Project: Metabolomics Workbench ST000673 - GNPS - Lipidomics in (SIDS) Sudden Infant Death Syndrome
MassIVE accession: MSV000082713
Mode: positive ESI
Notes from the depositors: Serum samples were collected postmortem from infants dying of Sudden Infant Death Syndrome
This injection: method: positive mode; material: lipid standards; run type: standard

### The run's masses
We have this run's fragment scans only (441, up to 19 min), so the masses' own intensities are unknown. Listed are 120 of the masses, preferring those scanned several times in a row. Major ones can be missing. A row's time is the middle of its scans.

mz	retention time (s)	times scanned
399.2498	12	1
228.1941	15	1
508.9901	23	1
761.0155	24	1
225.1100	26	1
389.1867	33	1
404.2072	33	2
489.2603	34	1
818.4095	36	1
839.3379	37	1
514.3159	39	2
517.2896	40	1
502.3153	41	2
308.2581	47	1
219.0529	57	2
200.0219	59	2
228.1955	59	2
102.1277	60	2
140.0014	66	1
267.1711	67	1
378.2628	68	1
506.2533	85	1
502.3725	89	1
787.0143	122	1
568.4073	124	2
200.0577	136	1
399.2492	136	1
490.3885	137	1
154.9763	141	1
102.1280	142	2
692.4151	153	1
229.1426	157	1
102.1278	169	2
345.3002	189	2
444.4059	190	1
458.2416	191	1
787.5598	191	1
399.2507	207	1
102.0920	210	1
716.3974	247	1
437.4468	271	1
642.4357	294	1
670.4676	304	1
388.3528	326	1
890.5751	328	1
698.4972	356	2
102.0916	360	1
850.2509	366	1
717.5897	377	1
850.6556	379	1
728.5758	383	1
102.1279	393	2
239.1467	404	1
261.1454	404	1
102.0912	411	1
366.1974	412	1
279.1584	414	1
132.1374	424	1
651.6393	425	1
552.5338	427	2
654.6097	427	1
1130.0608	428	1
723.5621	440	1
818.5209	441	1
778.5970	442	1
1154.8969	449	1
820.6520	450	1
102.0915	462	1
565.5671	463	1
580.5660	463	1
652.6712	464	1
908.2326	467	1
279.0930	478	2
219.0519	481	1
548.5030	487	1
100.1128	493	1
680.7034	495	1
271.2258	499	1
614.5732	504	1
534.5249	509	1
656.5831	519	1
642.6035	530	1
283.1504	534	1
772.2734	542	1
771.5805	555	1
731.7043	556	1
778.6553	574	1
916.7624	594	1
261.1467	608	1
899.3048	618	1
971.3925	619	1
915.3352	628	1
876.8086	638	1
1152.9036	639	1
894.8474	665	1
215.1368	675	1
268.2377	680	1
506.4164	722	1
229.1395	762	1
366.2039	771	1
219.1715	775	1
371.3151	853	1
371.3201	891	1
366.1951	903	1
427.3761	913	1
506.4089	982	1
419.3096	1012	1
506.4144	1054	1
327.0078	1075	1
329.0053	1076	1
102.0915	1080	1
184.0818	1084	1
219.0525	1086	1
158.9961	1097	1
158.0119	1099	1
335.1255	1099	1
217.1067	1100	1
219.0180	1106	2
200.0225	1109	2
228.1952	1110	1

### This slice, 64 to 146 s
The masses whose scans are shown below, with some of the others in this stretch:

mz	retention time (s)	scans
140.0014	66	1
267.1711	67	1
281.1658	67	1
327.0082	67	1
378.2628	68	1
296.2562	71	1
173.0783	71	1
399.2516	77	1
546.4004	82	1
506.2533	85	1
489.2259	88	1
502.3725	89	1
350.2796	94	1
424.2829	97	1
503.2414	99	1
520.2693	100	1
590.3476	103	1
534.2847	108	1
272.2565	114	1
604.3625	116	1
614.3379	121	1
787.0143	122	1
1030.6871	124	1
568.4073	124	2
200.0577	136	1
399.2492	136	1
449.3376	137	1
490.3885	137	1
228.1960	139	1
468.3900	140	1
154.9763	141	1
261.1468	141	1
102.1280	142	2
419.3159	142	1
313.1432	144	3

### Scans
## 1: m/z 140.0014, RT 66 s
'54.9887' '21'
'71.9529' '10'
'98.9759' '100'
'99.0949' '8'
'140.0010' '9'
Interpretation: Reads as inorganic or metal-containing ion. Estimated probability 0.80.

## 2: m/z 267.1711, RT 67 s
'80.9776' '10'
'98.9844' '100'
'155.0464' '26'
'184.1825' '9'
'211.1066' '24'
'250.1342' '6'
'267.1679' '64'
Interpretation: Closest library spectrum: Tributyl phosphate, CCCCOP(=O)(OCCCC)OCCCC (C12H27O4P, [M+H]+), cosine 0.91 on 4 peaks; too weak to name it. Ranked ion formulas (unconfirmed): C12H28O4P+, score 0.17.

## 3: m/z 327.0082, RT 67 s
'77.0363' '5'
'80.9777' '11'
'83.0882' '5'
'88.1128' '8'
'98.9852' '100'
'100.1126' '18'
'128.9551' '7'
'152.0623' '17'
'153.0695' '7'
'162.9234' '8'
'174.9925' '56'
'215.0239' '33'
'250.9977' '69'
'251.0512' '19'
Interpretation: Tentative composition C9H19Cl3O4P+. This spectrum alone may not be enough to confirm it.

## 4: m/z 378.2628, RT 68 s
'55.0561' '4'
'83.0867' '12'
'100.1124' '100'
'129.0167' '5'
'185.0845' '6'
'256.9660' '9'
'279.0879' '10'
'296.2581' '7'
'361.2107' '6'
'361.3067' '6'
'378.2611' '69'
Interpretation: Tentative composition C22H36NO4+. A better scan would help confirm this. Estimated probability 0.79.
Peaks:
  100.1124 C6H14N+
  296.2581 C18H34NO2+ (C4H2O2 lost)
  378.2611 precursor

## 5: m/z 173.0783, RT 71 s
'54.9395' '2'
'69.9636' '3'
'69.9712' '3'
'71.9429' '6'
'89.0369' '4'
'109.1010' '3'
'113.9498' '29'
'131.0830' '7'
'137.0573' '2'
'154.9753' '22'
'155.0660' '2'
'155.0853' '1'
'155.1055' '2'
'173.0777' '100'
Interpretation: Tentative composition C6H14NaO4+. This spectrum alone may not be enough to confirm it.

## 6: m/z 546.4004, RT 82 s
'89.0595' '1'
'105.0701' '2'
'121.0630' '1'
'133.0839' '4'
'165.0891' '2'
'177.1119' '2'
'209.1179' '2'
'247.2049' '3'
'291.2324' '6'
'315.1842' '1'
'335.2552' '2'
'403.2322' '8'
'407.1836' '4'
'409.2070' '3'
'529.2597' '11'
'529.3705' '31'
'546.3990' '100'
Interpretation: Likely formula C29H52O8 ([M+NH4]+, ion C29H56NO8+). Estimated probability 0.95. Class: Benzene and substituted derivatives.
Peaks:
  105.0701 C8H9+
  209.1179 C12H17O3+
  247.2049 C17H27O+
  291.2324 C19H31O2+
  403.2322 C20H35O8+
  529.3705 C29H53O8+ (NH3 lost)
  546.3990 precursor
Possible structures for C29H52O8 [M+NH4]+ (probability):
  CCCCCCC(C)(C)c1ccc(OCCOCCOCCOCCOCCOCCOCCO)cc1 31%
  CCCCCCCCCc1ccc(OCCOCCOCCOCCOCCOCCOCCO)cc1 15%
  CCC(C)CCC(CC)c1ccc(OCCOCCOCCOCCOCCOCCOCCO)cc1 5%
  CC(C)CCCCCCc1ccc(OCCOCCOCCOCCOCCOCCOCCO)cc1 4%
  not listed 45%

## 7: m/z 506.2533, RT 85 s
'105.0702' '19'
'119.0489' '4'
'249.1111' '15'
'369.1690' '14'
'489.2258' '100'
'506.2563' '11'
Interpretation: Tentative composition C30H36NO6+. Estimated probability 0.57.
Peaks:
  105.0702 C8H9+
  119.0489 C8H7O+
  249.1111 C14H17O4+
  369.1690 C22H25O5+
  489.2258 C30H33O6+ (NH3 lost)
  506.2563 precursor

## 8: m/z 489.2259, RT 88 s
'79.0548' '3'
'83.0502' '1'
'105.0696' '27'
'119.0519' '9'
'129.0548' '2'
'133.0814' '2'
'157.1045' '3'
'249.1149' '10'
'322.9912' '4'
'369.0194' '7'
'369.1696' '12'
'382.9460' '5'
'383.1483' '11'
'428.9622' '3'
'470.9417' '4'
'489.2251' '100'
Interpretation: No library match. No formula scored well. Low-mass fragments fit 129.0548 C6H9O3+, 105.0696 C8H9+, 79.0548 C6H7+.

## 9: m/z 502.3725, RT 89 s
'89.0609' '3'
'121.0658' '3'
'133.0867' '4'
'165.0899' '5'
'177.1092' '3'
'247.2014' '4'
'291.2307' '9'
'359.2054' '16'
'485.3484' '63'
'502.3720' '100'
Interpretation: Likely formula C27H48O7 ([M+NH4]+, ion C27H52NO7+). Estimated probability 0.90. Class: Benzene and substituted derivatives.
Peaks:
  165.0899 C10H13O2+
  359.2054 C18H31O7+
  485.3484 C27H49O7+ (NH3 lost)
  502.3720 precursor
Possible structures for C27H48O7 [M+NH4]+ (probability):
  CCCCCCC(C)(C)c1ccc(OCCOCCOCCOCCOCCOCCO)cc1 13%
  CCCCCCCCCc1ccc(OCCOCCOCCOCCOCCOCCO)cc1 12%
  not listed 75%

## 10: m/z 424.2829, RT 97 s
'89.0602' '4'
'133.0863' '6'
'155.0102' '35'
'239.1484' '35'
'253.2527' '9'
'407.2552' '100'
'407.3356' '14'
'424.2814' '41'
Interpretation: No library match. Ranked ion formulas (unconfirmed): C20H43NO6P+, score 0.65; C25H39NNaO3+, score 0.22. If C20H43NO6P+: fragments: 407.2552 C20H40O6P+, 253.2527 C17H33O+, 155.0102 C3H8O5P+, 133.0863 C6H13O3+, 89.0602 C4H9O2+. Mass differences fit NH3 to 407.2552.

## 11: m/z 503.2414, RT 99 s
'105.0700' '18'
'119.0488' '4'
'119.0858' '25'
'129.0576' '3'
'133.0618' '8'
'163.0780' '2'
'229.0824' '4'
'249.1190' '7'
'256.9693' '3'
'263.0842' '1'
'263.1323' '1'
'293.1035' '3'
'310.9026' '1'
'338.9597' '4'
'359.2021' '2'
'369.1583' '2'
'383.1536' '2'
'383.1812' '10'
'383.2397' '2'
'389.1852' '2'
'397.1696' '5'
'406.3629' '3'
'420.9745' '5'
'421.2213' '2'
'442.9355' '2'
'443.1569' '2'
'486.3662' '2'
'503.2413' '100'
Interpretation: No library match. No formula scored well. Low-mass fragments fit 119.0858 C9H11+, 105.0700 C8H9+.

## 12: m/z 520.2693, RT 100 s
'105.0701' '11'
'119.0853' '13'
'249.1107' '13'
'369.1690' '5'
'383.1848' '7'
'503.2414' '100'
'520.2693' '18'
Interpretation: Tentative composition C31H38NO6+. Estimated probability 0.58.
Peaks:
  105.0701 C8H9+
  119.0853 C9H11+
  249.1107 C14H17O4+
  369.1690 C22H25O5+
  383.1848 C23H27O5+
  503.2414 C31H35O6+ (NH3 lost)
  520.2693 precursor

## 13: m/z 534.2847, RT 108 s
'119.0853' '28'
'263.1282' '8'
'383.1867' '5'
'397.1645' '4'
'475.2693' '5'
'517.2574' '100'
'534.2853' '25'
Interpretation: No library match. Ranked ion formulas (unconfirmed): C32H40NO6+, score 0.84. If C32H40NO6+: assigned ions: 517.2574 C32H37O6+, 397.1645 C23H25O6+, 263.1282 C15H19O4+, 119.0853 C9H11+. Mass differences fit NH3 to 517.2574.

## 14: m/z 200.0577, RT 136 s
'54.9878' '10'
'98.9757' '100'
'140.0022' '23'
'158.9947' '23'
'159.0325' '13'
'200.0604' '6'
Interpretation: Reads as calcium adduct ion (CaC7H14NO3+). Estimated probability 0.58.

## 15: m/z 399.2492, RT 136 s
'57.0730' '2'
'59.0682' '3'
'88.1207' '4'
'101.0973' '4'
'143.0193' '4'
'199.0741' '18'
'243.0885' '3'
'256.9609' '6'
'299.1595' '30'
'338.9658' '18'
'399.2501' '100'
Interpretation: Tentative composition C18H40O7P+.

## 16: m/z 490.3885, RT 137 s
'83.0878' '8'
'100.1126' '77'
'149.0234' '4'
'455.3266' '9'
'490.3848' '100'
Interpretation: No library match. Ranked ion formulas (unconfirmed): C30H52NO4+, score 0.57. If right, neutral C30H51NO4, [M+H]+. If C30H52NO4+: fragments: 149.0234 C8H5O3+, 100.1126 C6H14N+.

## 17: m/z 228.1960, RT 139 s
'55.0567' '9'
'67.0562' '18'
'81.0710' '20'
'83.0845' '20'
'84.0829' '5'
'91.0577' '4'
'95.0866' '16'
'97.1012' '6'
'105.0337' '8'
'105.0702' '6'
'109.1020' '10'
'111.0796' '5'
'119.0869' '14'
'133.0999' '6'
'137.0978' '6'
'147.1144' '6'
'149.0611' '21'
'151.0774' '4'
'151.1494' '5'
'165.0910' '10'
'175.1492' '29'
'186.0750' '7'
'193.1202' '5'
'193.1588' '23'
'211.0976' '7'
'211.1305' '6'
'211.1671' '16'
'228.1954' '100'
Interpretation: Composition C13H26NO2+; not identified further. A better scan would help confirm this.

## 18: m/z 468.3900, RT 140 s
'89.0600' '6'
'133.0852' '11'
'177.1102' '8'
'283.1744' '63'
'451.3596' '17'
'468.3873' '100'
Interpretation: Tentatively Hexaethylene glycol monododecyl ether, CCCCCCCCCCCCOCCOCCOCCOCCOCCOCCO or a related isomer (C24H50O7, [M+NH4]+). Estimated probability 0.51.
Peaks:
  283.1744 C12H27O7+
  451.3596 C24H51O7+ (NH3 lost)
  468.3873 precursor
Possible structures for C24H50O7 [M+NH4]+ (probability):
  Hexaethylene glycol monododecyl ether, CCCCCCCCCCCCOCCOCCOCCOCCOCCOCCO 27%
  CCCCCCCCCCC(C)OCCOCCOCCOCCOCCOCCO (in silico) 4%
  CCCCCCCC(CCCC)OCCOCCOCCOCCOCCOCCO 3%
  not listed 66%

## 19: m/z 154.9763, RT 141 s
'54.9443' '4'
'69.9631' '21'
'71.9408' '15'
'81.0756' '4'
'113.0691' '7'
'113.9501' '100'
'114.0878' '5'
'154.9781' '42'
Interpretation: Reads as inorganic or metal-containing ion. Estimated probability 0.80.

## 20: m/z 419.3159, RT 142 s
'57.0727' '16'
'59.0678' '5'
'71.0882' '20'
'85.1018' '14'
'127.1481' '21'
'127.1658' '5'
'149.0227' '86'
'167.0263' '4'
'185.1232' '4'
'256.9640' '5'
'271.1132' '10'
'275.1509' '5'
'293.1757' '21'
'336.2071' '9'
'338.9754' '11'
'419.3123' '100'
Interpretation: Tentative composition C26H43O4+. A better scan would help confirm this. Estimated probability 0.73.
Peaks:
  85.1018 C6H13+
  127.1481 C9H19+
  149.0227 C8H5O3+
  293.1757 C17H25O4+
  419.3123 precursor
Possible structures for C26H42O4 [M+H]+ (probability):
  Diisononyl phthalate, CC(C)CCCCCCOC(=O)c1ccccc1C(=O)OCCCCCCC(C)C 11%
  bis(4,5-dimethylheptyl) benzene-1,2-dicarboxylate, CCC(C)C(C)CCCOC(=O)c1ccccc1C(=O)OCCCC(C)C(C)CC 3%
  not listed 86%

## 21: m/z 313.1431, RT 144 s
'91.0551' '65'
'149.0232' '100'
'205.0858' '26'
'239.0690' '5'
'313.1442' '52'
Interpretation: [M+H]+ of C19H20O4; probably Benzyl butyl phthalate, CCCCOC(=O)c1ccccc1C(=O)OCc1ccccc1 or a near isomer. Estimated probability 0.81. Class: Benzene and substituted derivatives. A better scan would help confirm this.
Peaks:
  149.0232 C8H5O3+
  205.0858 C12H13O3+
  239.0690 C15H11O3+ (C4H10O lost)
  313.1442 precursor

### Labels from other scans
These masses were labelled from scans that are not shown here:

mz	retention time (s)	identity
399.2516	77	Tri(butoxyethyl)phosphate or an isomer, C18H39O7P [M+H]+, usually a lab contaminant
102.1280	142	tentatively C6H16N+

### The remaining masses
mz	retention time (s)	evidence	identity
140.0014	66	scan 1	probably an inorganic or metal-containing ion
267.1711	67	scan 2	unlabelled
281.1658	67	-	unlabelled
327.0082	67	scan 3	tentatively C9H19Cl3O4P+
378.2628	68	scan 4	tentatively C22H36NO4+
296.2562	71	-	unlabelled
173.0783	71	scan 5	tentatively C6H14NaO4+
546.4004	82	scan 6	probably C29H52O8 [M+NH4]+
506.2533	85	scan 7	tentatively C30H36NO6+
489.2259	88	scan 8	unlabelled
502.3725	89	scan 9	probably C27H48O7 [M+NH4]+
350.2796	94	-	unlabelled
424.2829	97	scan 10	unlabelled
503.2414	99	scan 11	unlabelled
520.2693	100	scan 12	tentatively C31H38NO6+
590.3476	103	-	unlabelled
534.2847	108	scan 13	unlabelled
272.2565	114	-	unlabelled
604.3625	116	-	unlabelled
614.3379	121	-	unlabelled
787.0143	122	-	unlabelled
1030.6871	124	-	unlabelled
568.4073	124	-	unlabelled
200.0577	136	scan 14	probably a calcium adduct ion
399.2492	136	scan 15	tentatively C18H40O7P+
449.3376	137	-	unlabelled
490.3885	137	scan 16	unlabelled
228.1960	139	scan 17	probably C13H26NO2+
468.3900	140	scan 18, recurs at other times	tentatively Hexaethylene glycol monododecyl ether or an isomer, C24H50O7 [M+NH4]+, usually a lab contaminant (perhaps background, or a peak's tail)
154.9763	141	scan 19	probably an inorganic or metal-containing ion
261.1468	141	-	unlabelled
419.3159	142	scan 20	tentatively C26H43O4+
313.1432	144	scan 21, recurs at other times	likely Benzyl butyl phthalate or an isomer, C19H20O4 [M+H]+, usually a lab contaminant (perhaps background, or a peak's tail)